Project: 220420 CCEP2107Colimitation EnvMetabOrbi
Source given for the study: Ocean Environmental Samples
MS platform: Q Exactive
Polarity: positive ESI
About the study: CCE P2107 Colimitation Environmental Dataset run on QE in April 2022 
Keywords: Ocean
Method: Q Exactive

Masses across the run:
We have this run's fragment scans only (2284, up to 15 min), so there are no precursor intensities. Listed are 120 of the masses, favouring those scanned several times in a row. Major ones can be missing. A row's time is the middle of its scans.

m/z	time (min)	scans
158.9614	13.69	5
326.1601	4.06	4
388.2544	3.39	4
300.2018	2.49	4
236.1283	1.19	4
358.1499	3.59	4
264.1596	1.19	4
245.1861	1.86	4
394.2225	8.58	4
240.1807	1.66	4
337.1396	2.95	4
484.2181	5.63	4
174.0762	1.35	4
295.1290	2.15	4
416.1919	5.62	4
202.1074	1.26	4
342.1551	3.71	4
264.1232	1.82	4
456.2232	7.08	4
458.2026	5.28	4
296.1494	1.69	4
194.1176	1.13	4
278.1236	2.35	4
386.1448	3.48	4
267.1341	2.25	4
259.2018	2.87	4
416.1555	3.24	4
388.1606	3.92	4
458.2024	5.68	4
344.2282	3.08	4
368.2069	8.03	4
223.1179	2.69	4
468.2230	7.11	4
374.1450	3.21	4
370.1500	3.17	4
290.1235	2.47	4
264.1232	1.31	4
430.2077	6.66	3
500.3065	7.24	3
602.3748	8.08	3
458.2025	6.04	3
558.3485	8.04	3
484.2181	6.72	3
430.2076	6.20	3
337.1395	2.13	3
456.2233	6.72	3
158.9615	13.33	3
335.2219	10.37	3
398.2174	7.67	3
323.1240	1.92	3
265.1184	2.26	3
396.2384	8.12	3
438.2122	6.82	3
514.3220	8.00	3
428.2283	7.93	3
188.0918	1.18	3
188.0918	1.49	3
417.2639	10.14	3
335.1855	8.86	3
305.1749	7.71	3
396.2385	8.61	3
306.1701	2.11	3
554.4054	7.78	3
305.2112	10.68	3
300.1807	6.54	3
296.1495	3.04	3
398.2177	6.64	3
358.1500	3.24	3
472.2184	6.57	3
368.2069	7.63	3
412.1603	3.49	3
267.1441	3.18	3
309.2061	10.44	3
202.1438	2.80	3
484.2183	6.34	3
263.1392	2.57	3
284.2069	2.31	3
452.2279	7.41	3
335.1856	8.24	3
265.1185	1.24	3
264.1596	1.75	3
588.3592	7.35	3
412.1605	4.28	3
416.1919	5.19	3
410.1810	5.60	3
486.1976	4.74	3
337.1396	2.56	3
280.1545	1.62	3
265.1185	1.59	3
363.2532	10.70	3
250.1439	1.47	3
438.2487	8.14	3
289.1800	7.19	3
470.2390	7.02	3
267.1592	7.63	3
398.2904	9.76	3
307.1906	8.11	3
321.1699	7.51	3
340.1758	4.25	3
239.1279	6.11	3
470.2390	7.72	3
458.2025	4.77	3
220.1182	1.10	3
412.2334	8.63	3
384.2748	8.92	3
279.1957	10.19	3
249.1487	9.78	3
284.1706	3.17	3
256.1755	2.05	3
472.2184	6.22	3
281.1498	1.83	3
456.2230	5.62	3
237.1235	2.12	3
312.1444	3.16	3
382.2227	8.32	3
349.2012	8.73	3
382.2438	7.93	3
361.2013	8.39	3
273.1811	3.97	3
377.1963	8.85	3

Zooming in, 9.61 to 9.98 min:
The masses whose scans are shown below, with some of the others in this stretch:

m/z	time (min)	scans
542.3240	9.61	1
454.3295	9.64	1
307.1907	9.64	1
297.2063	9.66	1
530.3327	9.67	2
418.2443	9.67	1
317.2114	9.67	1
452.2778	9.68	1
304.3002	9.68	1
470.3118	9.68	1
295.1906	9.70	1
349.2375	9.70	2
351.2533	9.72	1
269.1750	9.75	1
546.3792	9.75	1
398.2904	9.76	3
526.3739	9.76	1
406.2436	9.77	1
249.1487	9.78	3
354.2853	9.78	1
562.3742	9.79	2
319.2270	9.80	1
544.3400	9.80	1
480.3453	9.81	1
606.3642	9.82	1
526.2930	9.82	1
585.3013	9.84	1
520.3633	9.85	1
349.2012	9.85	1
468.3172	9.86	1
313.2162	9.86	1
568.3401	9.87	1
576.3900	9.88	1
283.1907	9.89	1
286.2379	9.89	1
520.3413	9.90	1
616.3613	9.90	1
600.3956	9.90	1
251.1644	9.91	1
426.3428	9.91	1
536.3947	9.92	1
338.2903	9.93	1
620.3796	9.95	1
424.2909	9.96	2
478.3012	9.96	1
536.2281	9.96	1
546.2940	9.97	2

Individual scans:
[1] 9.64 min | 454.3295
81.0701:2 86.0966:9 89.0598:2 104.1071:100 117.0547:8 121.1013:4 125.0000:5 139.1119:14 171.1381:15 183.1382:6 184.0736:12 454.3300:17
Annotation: A weak lead: LPC O-14:0, C22H48NO6P, [M+H]+. Estimated probability 0.54.
Peak assignments: m/z 454.3300 precursor | m/z 184.0736 C5H15NO4P+ | m/z 183.1382 C11H19O2+ | m/z 171.1381 C10H19O2+ | m/z 139.1119 C9H15O+ | m/z 125.0000 C2H6O4P+ | m/z 117.0547 C5H9O3+ | m/z 104.1071 C5H14NO+ | m/z 86.0966 C5H12N+

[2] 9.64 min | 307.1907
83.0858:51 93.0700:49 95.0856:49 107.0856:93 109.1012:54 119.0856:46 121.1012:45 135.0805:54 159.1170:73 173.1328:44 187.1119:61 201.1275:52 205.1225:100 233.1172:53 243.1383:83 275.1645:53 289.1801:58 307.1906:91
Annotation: Ion formula C18H27O4+; adduct and structure open. Estimated probability 1.00.
Peak assignments: m/z 307.1906 precursor | m/z 289.1801 C18H25O3+ | m/z 275.1645 C17H23O3+ | m/z 243.1383 C16H19O2+ | m/z 233.1172 C14H17O3+ | m/z 205.1225 C13H17O2+ | m/z 201.1275 C14H17O+ | m/z 187.1119 C13H15O+ | m/z 173.1328 C13H17+ | m/z 159.1170 C12H15+ | m/z 135.0805 C9H11O+ | m/z 121.1012 C9H13+ | m/z 119.0856 C9H11+ | m/z 109.1012 C8H13+ | m/z 107.0856 C8H11+ | m/z 95.0856 C7H11+ | m/z 93.0700 C7H9+ | m/z 83.0858 C6H11+

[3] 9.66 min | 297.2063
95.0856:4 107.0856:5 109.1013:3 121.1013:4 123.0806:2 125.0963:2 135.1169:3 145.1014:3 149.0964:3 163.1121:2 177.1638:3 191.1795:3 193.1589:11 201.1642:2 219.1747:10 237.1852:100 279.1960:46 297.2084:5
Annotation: Ion formula C17H29O4+; adduct and structure open. Estimated probability 0.99.
Peak assignments: m/z 297.2084 precursor | m/z 279.1960 C17H27O3+ | m/z 237.1852 C15H25O2+ | m/z 219.1747 C15H23O+ | m/z 193.1589 C13H21O+ | m/z 121.1013 C9H13+ | m/z 107.0856 C8H11+

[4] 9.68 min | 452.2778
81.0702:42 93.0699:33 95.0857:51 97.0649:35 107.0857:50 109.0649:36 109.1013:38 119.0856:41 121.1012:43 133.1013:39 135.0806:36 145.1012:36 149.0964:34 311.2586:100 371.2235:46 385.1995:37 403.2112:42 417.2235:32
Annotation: [M+H]+ of LPE 16:1, C21H42NO7P (rule-based lipid annotation). The chain is known only by its carbons and double bonds.
Peak assignments: m/z 371.2235 C19H34NO4P+• | m/z 311.2586 C19H35O3+ | m/z 149.0964 C10H13O+ | m/z 145.1012 C11H13+ | m/z 135.0806 C9H11O+ | m/z 133.1013 C10H13+ | m/z 121.1012 C9H13+ | m/z 119.0856 C9H11+ | m/z 109.1013 C8H13+ | m/z 109.0649 C7H9O+ | m/z 107.0857 C8H11+ | m/z 97.0649 C6H9O+ | m/z 95.0857 C7H11+ | m/z 93.0699 C7H9+ | m/z 81.0702 C6H9+

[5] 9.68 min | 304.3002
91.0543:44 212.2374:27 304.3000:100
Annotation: [M]+ of C21H38N: Benzododecinium, CCCCCCCCCCCC[N+](C)(C)Cc1ccccc1, or an isomer much like it. Estimated probability 0.97.
Peak assignments: m/z 304.3000 precursor | m/z 212.2374 C14H30N+ | m/z 91.0543 C7H7+

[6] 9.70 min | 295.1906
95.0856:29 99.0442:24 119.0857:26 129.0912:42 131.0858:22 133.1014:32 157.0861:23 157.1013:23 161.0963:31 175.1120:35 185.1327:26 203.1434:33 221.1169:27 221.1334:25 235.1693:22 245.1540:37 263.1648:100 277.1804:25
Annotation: Ion formula C17H27O4+; adduct and structure open. Estimated probability 1.00.
Peak assignments: m/z 277.1804 C17H25O3+ | m/z 263.1648 C16H23O3+ | m/z 245.1540 C16H21O2+ | m/z 235.1693 C15H23O2+ | m/z 221.1169 C13H17O3+ | m/z 203.1434 C14H19O+ | m/z 185.1327 C14H17+ | m/z 175.1120 C12H15O+ | m/z 161.0963 C11H13O+ | m/z 157.1013 C12H13+ | m/z 157.0861 C8H13O3+ | m/z 133.1014 C10H13+ | m/z 131.0858 C10H11+ | m/z 129.0912 C7H13O2+ | m/z 119.0857 C9H11+ | m/z 99.0442 C5H7O2+ | m/z 95.0856 C7H11+

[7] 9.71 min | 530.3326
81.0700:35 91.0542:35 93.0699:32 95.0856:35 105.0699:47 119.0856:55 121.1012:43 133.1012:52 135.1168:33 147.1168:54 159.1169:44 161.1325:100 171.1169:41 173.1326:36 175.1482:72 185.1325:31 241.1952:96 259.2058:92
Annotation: C27H48NO9+; most likely C27H44O9 as [M+NH4]+. No structure assigned. Estimated probability 0.97.
Peak assignments: m/z 259.2058 C18H27O+ | m/z 241.1952 C18H25+ | m/z 185.1325 C14H17+ | m/z 175.1482 C13H19+ | m/z 173.1326 C13H17+ | m/z 171.1169 C13H15+ | m/z 161.1325 C12H17+ | m/z 159.1169 C12H15+ | m/z 147.1168 C11H15+ | m/z 135.1168 C10H15+ | m/z 133.1012 C10H13+ | m/z 121.1012 C9H13+ | m/z 119.0856 C9H11+ | m/z 105.0699 C8H9+ | m/z 95.0856 C7H11+ | m/z 93.0699 C7H9+ | m/z 91.0542 C7H7+ | m/z 81.0700 C6H9+

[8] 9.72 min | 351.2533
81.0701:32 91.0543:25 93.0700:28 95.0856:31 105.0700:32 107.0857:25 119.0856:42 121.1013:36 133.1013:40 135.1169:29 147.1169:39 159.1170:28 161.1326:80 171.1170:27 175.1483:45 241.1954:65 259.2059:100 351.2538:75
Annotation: Ion formula C21H35O4+; adduct and structure open. Estimated probability 1.00.
Peak assignments: m/z 351.2538 precursor | m/z 259.2059 C18H27O+ | m/z 241.1954 C18H25+ | m/z 175.1483 C13H19+ | m/z 171.1170 C13H15+ | m/z 161.1326 C12H17+ | m/z 159.1170 C12H15+ | m/z 147.1169 C11H15+ | m/z 135.1169 C10H15+ | m/z 133.1013 C10H13+ | m/z 121.1013 C9H13+ | m/z 119.0856 C9H11+ | m/z 107.0857 C8H11+ | m/z 105.0700 C8H9+ | m/z 95.0856 C7H11+ | m/z 93.0700 C7H9+ | m/z 91.0543 C7H7+ | m/z 81.0701 C6H9+

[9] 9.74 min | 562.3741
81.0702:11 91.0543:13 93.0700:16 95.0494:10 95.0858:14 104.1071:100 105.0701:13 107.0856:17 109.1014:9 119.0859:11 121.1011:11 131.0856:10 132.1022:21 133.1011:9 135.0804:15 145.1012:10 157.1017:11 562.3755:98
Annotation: Ion formula probably C32H52NO7+. Estimated probability 0.86.
Peak assignments: m/z 562.3755 precursor | m/z 157.1017 C12H13+ | m/z 145.1012 C11H13+ | m/z 135.0804 C9H11O+ | m/z 133.1011 C10H13+ | m/z 132.1022 C6H14NO2+ | m/z 131.0856 C10H11+ | m/z 121.1011 C9H13+ | m/z 119.0859 C9H11+ | m/z 109.1014 C8H13+ | m/z 107.0856 C8H11+ | m/z 105.0701 C8H9+ | m/z 104.1071 C5H14NO+ | m/z 95.0858 C7H11+ | m/z 95.0494 C6H7O+ | m/z 93.0700 C7H9+ | m/z 91.0543 C7H7+ | m/z 81.0702 C6H9+

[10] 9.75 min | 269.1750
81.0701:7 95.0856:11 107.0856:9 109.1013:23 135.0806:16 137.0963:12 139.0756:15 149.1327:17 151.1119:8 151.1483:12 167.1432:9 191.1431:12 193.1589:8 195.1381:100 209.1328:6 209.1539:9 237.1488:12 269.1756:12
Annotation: C15H25O4+; most likely C15H24O4 as [M+H]+. No structure assigned. Estimated probability 0.90.
Peak assignments: m/z 269.1756 precursor | m/z 237.1488 C14H21O3+ | m/z 209.1539 C13H21O2+ | m/z 195.1381 C12H19O2+ | m/z 193.1589 C13H21O+ | m/z 191.1431 C13H19O+ | m/z 167.1432 C11H19O+ | m/z 151.1483 C11H19+ | m/z 151.1119 C10H15O+ | m/z 149.1327 C11H17+ | m/z 139.0756 C8H11O2+ | m/z 137.0963 C9H13O+ | m/z 135.0806 C9H11O+ | m/z 109.1013 C8H13+ | m/z 107.0856 C8H11+ | m/z 95.0856 C7H11+ | m/z 81.0701 C6H9+

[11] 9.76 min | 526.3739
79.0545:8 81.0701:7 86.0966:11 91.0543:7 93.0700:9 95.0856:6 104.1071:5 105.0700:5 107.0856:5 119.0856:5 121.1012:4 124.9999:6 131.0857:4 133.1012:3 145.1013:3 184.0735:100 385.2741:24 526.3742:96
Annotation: Fragments with one fitting formula: 107.0856 C8H11+, 95.0856 C7H11+, 93.0700 C7H9+, 91.0543 C7H7+, 86.0966 C5H12N+, 81.0701 C6H9+, 79.0545 C6H7+.

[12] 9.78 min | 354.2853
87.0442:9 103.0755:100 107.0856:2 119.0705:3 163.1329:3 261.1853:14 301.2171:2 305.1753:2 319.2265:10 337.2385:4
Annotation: Fragments with one fitting formula: 103.0755 C5H11O2+, 87.0442 C4H7O2+.

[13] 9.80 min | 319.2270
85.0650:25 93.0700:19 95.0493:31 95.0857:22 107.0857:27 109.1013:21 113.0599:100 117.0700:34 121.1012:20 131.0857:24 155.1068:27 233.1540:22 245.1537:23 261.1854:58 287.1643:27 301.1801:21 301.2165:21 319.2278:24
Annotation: Ion formula C20H31O3+; adduct and structure open. Estimated probability 1.00.
Peak assignments: m/z 319.2278 precursor | m/z 301.2165 C20H29O2+ | m/z 261.1854 C17H25O2+ | m/z 245.1537 C16H21O2+ | m/z 233.1540 C15H21O2+ | m/z 155.1068 C9H15O2+ | m/z 131.0857 C10H11+ | m/z 121.1012 C9H13+ | m/z 117.0700 C9H9+ | m/z 113.0599 C6H9O2+ | m/z 109.1013 C8H13+ | m/z 107.0857 C8H11+ | m/z 95.0857 C7H11+ | m/z 95.0493 C6H7O+ | m/z 93.0700 C7H9+ | m/z 85.0650 C5H9O+

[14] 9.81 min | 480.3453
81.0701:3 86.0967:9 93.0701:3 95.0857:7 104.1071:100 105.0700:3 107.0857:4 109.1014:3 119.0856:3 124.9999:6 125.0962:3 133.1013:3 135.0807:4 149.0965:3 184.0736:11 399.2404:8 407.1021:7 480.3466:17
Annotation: Probably LPC O-16:1, C24H50NO6P, as [M+H]+. Estimated probability 0.76.
Peak assignments: m/z 480.3466 precursor | m/z 184.0736 C5H15NO4P+ | m/z 124.9999 C2H6O4P+ | m/z 107.0857 C8H11+ | m/z 104.1071 C5H14NO+ | m/z 95.0857 C7H11+ | m/z 86.0967 C5H12N+

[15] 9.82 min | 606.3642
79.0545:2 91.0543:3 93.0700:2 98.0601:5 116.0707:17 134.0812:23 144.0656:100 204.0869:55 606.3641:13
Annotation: Fragments with one fitting formula: 144.0656 C6H10NO3+, 134.0812 C5H12NO3+, 116.0707 C5H10NO2+. Candidate ion formulas, none certain: C33H52NO9+ 0.87.

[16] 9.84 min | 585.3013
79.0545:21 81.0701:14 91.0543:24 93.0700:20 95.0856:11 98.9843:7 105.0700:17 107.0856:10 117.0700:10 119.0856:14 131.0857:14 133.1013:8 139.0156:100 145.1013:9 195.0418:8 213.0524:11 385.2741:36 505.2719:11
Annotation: Fragments with one fitting formula: 145.1013 C11H13+, 133.1013 C10H13+, 131.0857 C10H11+, 119.0856 C9H11+, 117.0700 C9H9+, 107.0856 C8H11+, 105.0700 C8H9+, 95.0856 C7H11+, 93.0700 C7H9+, 91.0543 C7H7+, 81.0701 C6H9+, 79.0545 C6H7+.

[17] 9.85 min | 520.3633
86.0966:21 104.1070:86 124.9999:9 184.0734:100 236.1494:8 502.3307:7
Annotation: Candidate ion formulas, none certain: C30H50NO6+ 0.87. Under C30H50NO6+: fragments: 236.1494 C10H22NO5+, 104.1070 C5H14NO+, 86.0966 C5H12N+.

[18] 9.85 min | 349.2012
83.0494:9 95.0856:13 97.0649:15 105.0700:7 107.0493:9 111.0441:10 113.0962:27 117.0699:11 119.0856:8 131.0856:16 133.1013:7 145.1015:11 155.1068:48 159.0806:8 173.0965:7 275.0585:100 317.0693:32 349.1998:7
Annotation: C20H29O5+; most likely C20H28O5 as [M+H]+. No structure assigned. Estimated probability 0.79.
Peak assignments: m/z 349.1998 precursor | m/z 173.0965 C12H13O+ | m/z 159.0806 C11H11O+ | m/z 155.1068 C9H15O2+ | m/z 145.1015 C11H13+ | m/z 133.1013 C10H13+ | m/z 131.0856 C10H11+ | m/z 119.0856 C9H11+ | m/z 117.0699 C9H9+ | m/z 113.0962 C7H13O+ | m/z 111.0441 C6H7O2+ | m/z 107.0493 C7H7O+ | m/z 105.0700 C8H9+ | m/z 97.0649 C6H9O+ | m/z 95.0856 C7H11+ | m/z 83.0494 C5H7O+

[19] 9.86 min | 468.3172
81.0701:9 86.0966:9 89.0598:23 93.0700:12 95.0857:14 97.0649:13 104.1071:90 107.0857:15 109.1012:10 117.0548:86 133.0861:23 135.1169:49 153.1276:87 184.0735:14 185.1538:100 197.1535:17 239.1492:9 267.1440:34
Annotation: Ion formula probably C22H46NO9+. Estimated probability 0.84.
Peak assignments: m/z 267.1440 C11H23O7+ | m/z 239.1492 C10H23O6+ | m/z 197.1535 C12H21O2+ | m/z 185.1538 C11H21O2+ | m/z 153.1276 C10H17O+ | m/z 135.1169 C10H15+ | m/z 133.0861 C6H13O3+ | m/z 117.0548 C5H9O3+ | m/z 109.1012 C8H13+ | m/z 107.0857 C8H11+ | m/z 97.0649 C6H9O+ | m/z 95.0857 C7H11+ | m/z 93.0700 C7H9+ | m/z 89.0598 C4H9O2+ | m/z 81.0701 C6H9+

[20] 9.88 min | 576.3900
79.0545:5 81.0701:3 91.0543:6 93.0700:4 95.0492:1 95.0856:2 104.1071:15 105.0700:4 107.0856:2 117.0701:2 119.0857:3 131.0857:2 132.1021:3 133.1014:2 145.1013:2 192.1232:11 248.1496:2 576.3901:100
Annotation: Ion formula C33H54NO7+; adduct and structure open. Estimated probability 0.99.
Peak assignments: m/z 576.3901 precursor | m/z 248.1496 C11H22NO5+ | m/z 192.1232 C8H18NO4+ | m/z 145.1013 C11H13+ | m/z 133.1014 C10H13+ | m/z 132.1021 C6H14NO2+ | m/z 131.0857 C10H11+ | m/z 119.0857 C9H11+ | m/z 117.0701 C9H9+ | m/z 107.0856 C8H11+ | m/z 105.0700 C8H9+ | m/z 104.1071 C5H14NO+ | m/z 95.0856 C7H11+ | m/z 95.0492 C6H7O+ | m/z 93.0700 C7H9+ | m/z 91.0543 C7H7+ | m/z 81.0701 C6H9+ | m/z 79.0545 C6H7+

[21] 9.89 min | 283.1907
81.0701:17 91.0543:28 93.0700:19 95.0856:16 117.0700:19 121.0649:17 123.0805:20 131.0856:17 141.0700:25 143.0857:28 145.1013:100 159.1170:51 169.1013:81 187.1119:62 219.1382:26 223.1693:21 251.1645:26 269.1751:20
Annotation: C16H27O4+; most likely C16H26O4 as [M+H]+. No structure assigned. Estimated probability 0.78.
Peak assignments: m/z 269.1751 C15H25O4+ | m/z 251.1645 C15H23O3+ | m/z 223.1693 C14H23O2+ | m/z 219.1382 C14H19O2+ | m/z 187.1119 C13H15O+ | m/z 169.1013 C13H13+ | m/z 145.1013 C11H13+ | m/z 143.0857 C11H11+ | m/z 141.0700 C11H9+ | m/z 131.0856 C10H11+ | m/z 123.0805 C8H11O+ | m/z 121.0649 C8H9O+ | m/z 117.0700 C9H9+ | m/z 95.0856 C7H11+ | m/z 93.0700 C7H9+ | m/z 91.0543 C7H7+ | m/z 81.0701 C6H9+

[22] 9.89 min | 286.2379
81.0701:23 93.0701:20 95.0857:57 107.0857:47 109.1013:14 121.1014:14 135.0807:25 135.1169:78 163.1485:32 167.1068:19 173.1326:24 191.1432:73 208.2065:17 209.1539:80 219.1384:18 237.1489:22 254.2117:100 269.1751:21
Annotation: Ion formula C16H32NO3+; adduct and structure open. Estimated probability 1.00.
Peak assignments: m/z 254.2117 C15H28NO2+ | m/z 209.1539 C13H21O2+ | m/z 208.2065 C14H26N+ | m/z 191.1432 C13H19O+ | m/z 173.1326 C13H17+ | m/z 135.1169 C10H15+ | m/z 135.0807 C9H11O+ | m/z 121.1014 C9H13+ | m/z 109.1013 C8H13+ | m/z 107.0857 C8H11+ | m/z 95.0857 C7H11+ | m/z 93.0701 C7H9+ | m/z 81.0701 C6H9+

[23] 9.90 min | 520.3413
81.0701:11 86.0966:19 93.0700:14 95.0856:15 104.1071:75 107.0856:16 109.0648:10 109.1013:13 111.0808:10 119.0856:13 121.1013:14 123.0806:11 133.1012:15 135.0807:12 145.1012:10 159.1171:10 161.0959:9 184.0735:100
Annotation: Lipid: LPC 18:2 (C26H50NO7P, [M+H]+). The chain is known only by its carbons and double bonds.
Peak assignments: m/z 184.0735 C5H15NO4P+ | m/z 161.0959 C11H13O+ | m/z 159.1171 C12H15+ | m/z 145.1012 C11H13+ | m/z 135.0807 C9H11O+ | m/z 133.1012 C10H13+ | m/z 123.0806 C8H11O+ | m/z 121.1013 C9H13+ | m/z 119.0856 C9H11+ | m/z 111.0808 C7H11O+ | m/z 109.1013 C8H13+ | m/z 109.0648 C7H9O+ | m/z 107.0856 C8H11+ | m/z 104.1071 C5H14NO+ | m/z 95.0856 C7H11+ | m/z 93.0700 C7H9+ | m/z 86.0966 C5H12N+ | m/z 81.0701 C6H9+

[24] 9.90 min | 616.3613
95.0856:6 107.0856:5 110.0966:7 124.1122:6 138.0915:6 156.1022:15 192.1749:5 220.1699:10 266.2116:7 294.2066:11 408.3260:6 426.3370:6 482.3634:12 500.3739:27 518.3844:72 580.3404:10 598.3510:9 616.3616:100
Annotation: Neutral losses: H2O to 598.3510, 2 H2O to 580.3404, H3PO4 to 518.3844. Fragments with one fitting formula: 156.1022 C8H14NO2+, 138.0915 C8H12NO+, 124.1122 C8H14N+, 110.0966 C7H12N+, 107.0856 C8H11+, 95.0856 C7H11+. Candidate ion formulas, none certain: C33H55KNO7+ 0.32.

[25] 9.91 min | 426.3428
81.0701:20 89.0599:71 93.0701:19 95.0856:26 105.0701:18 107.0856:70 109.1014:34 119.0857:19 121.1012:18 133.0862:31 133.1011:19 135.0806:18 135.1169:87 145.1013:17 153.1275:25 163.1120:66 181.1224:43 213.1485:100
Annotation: C21H48NO7+; most likely C21H44O7 as [M+NH4]+. No structure assigned. This scan alone may not settle the call. Estimated probability 0.88.
Peak assignments: m/z 213.1485 C12H21O3+ | m/z 181.1224 C11H17O2+ | m/z 163.1120 C11H15O+ | m/z 153.1275 C10H17O+ | m/z 145.1013 C11H13+ | m/z 135.1169 C10H15+ | m/z 135.0806 C9H11O+ | m/z 133.1011 C10H13+ | m/z 133.0862 C6H13O3+ | m/z 121.1012 C9H13+ | m/z 119.0857 C9H11+ | m/z 109.1014 C8H13+ | m/z 107.0856 C8H11+ | m/z 105.0701 C8H9+ | m/z 95.0856 C7H11+ | m/z 93.0701 C7H9+ | m/z 89.0599 C4H9O2+ | m/z 81.0701 C6H9+
Possible structures for C21H44O7 [M+NH4]+ (probability): CCCCCCCCCOCCOCCOCCOCCOCCOCCO 0.18 | not listed 0.82

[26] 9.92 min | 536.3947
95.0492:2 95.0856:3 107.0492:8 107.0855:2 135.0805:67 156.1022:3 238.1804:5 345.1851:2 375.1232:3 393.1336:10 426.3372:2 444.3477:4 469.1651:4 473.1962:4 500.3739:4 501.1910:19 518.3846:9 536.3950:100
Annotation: Ion formula probably C31H54NO6+. This scan alone may not settle the call. Estimated probability 0.87.
Peak assignments: m/z 536.3950 precursor | m/z 518.3846 C31H52NO5+ | m/z 500.3739 C31H50NO4+ | m/z 444.3477 C28H46NO3+ | m/z 238.1804 C14H24NO2+ | m/z 156.1022 C8H14NO2+ | m/z 135.0805 C9H11O+ | m/z 107.0492 C7H7O+ | m/z 95.0856 C7H11+

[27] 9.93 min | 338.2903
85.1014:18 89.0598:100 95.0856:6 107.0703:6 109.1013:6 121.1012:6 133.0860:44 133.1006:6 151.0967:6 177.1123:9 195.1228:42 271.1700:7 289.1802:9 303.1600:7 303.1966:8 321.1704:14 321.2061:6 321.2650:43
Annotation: C17H40NO5+; most likely C17H36O5 as [M+NH4]+. No structure assigned. Estimated probability 0.94. Likely class: Organooxygen compounds.
Peak assignments: m/z 321.2650 C17H37O5+ | m/z 195.1228 C8H19O5+ | m/z 151.0967 C6H15O4+ | m/z 133.1006 C10H13+ | m/z 121.1012 C9H13+ | m/z 109.1013 C8H13+ | m/z 107.0703 C4H11O3+ | m/z 95.0856 C7H11+ | m/z 85.1014 C6H13+
Possible structures for C17H36O5 [M+NH4]+ (probability): 2-[2-[2-(2-nonoxyethoxy)ethoxy]ethoxy]ethanol, CCCCCCCCCOCCOCCOCCOCCO 0.34 | 2-[2-[2-[2-(7-methyloctoxy)ethoxy]ethoxy]ethoxy]ethanol, CC(C)CCCCCCOCCOCCOCCOCCO 0.06 | not listed 0.60

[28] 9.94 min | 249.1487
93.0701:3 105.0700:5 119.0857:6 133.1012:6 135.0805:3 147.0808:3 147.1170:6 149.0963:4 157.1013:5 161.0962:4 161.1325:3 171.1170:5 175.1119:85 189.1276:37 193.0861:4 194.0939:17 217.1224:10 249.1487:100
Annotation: Ion formula C15H21O3+; adduct and structure open. Estimated probability 1.00.
Peak assignments: m/z 249.1487 precursor | m/z 217.1224 C14H17O2+ | m/z 194.0939 C11H14O3+• | m/z 193.0861 C11H13O3+ | m/z 189.1276 C13H17O+ | m/z 175.1119 C12H15O+ | m/z 171.1170 C13H15+ | m/z 161.0962 C11H13O+ | m/z 157.1013 C12H13+ | m/z 149.0963 C10H13O+ | m/z 147.1170 C11H15+ | m/z 147.0808 C10H11O+ | m/z 133.1012 C10H13+ | m/z 119.0857 C9H11+ | m/z 105.0700 C8H9+

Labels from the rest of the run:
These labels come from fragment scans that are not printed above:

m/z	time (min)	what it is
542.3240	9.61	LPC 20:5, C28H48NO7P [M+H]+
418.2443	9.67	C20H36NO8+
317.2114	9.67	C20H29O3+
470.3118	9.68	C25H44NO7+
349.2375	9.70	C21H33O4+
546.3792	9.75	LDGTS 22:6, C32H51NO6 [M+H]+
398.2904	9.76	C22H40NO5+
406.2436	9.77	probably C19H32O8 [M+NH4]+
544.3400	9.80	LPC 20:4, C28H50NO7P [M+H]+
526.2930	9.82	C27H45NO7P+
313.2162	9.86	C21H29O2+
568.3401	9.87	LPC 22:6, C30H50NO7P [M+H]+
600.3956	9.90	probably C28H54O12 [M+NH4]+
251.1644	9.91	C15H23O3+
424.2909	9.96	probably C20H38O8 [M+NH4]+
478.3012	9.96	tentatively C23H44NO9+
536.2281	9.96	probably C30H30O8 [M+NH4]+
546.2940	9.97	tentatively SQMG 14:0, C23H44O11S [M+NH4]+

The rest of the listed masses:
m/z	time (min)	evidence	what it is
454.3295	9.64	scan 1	tentatively LPC O-14:0, C22H48NO6P [M+H]+
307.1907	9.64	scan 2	C18H27O4+
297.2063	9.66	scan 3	C17H29O4+
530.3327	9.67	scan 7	probably C27H44O9 [M+NH4]+
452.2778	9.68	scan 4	LPE 16:1, C21H42NO7P [M+H]+
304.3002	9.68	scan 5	Benzododecinium or an isomer, C21H38N [M]+, usually a lab contaminant
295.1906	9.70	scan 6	C17H27O4+
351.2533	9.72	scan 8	C21H35O4+
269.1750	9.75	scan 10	probably C15H24O4 [M+H]+
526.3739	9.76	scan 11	unknown
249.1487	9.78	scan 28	C15H21O3+
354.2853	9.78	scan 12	unknown
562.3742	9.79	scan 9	tentatively C32H52NO7+
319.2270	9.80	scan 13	C20H31O3+
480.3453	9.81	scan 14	likely LPC O-16:1, C24H50NO6P [M+H]+
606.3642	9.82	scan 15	unknown
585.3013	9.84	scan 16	unknown
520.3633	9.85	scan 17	unknown
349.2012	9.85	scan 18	probably C20H28O5 [M+H]+
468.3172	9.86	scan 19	tentatively C22H46NO9+
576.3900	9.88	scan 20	C33H54NO7+
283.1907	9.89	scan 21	probably C16H26O4 [M+H]+
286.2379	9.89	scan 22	C16H32NO3+
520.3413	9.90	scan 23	LPC 18:2, C26H50NO7P [M+H]+
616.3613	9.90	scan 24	unknown
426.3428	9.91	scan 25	probably C21H44O7 [M+NH4]+
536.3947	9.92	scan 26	tentatively C31H54NO6+
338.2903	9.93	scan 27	probably C17H36O5 [M+NH4]+
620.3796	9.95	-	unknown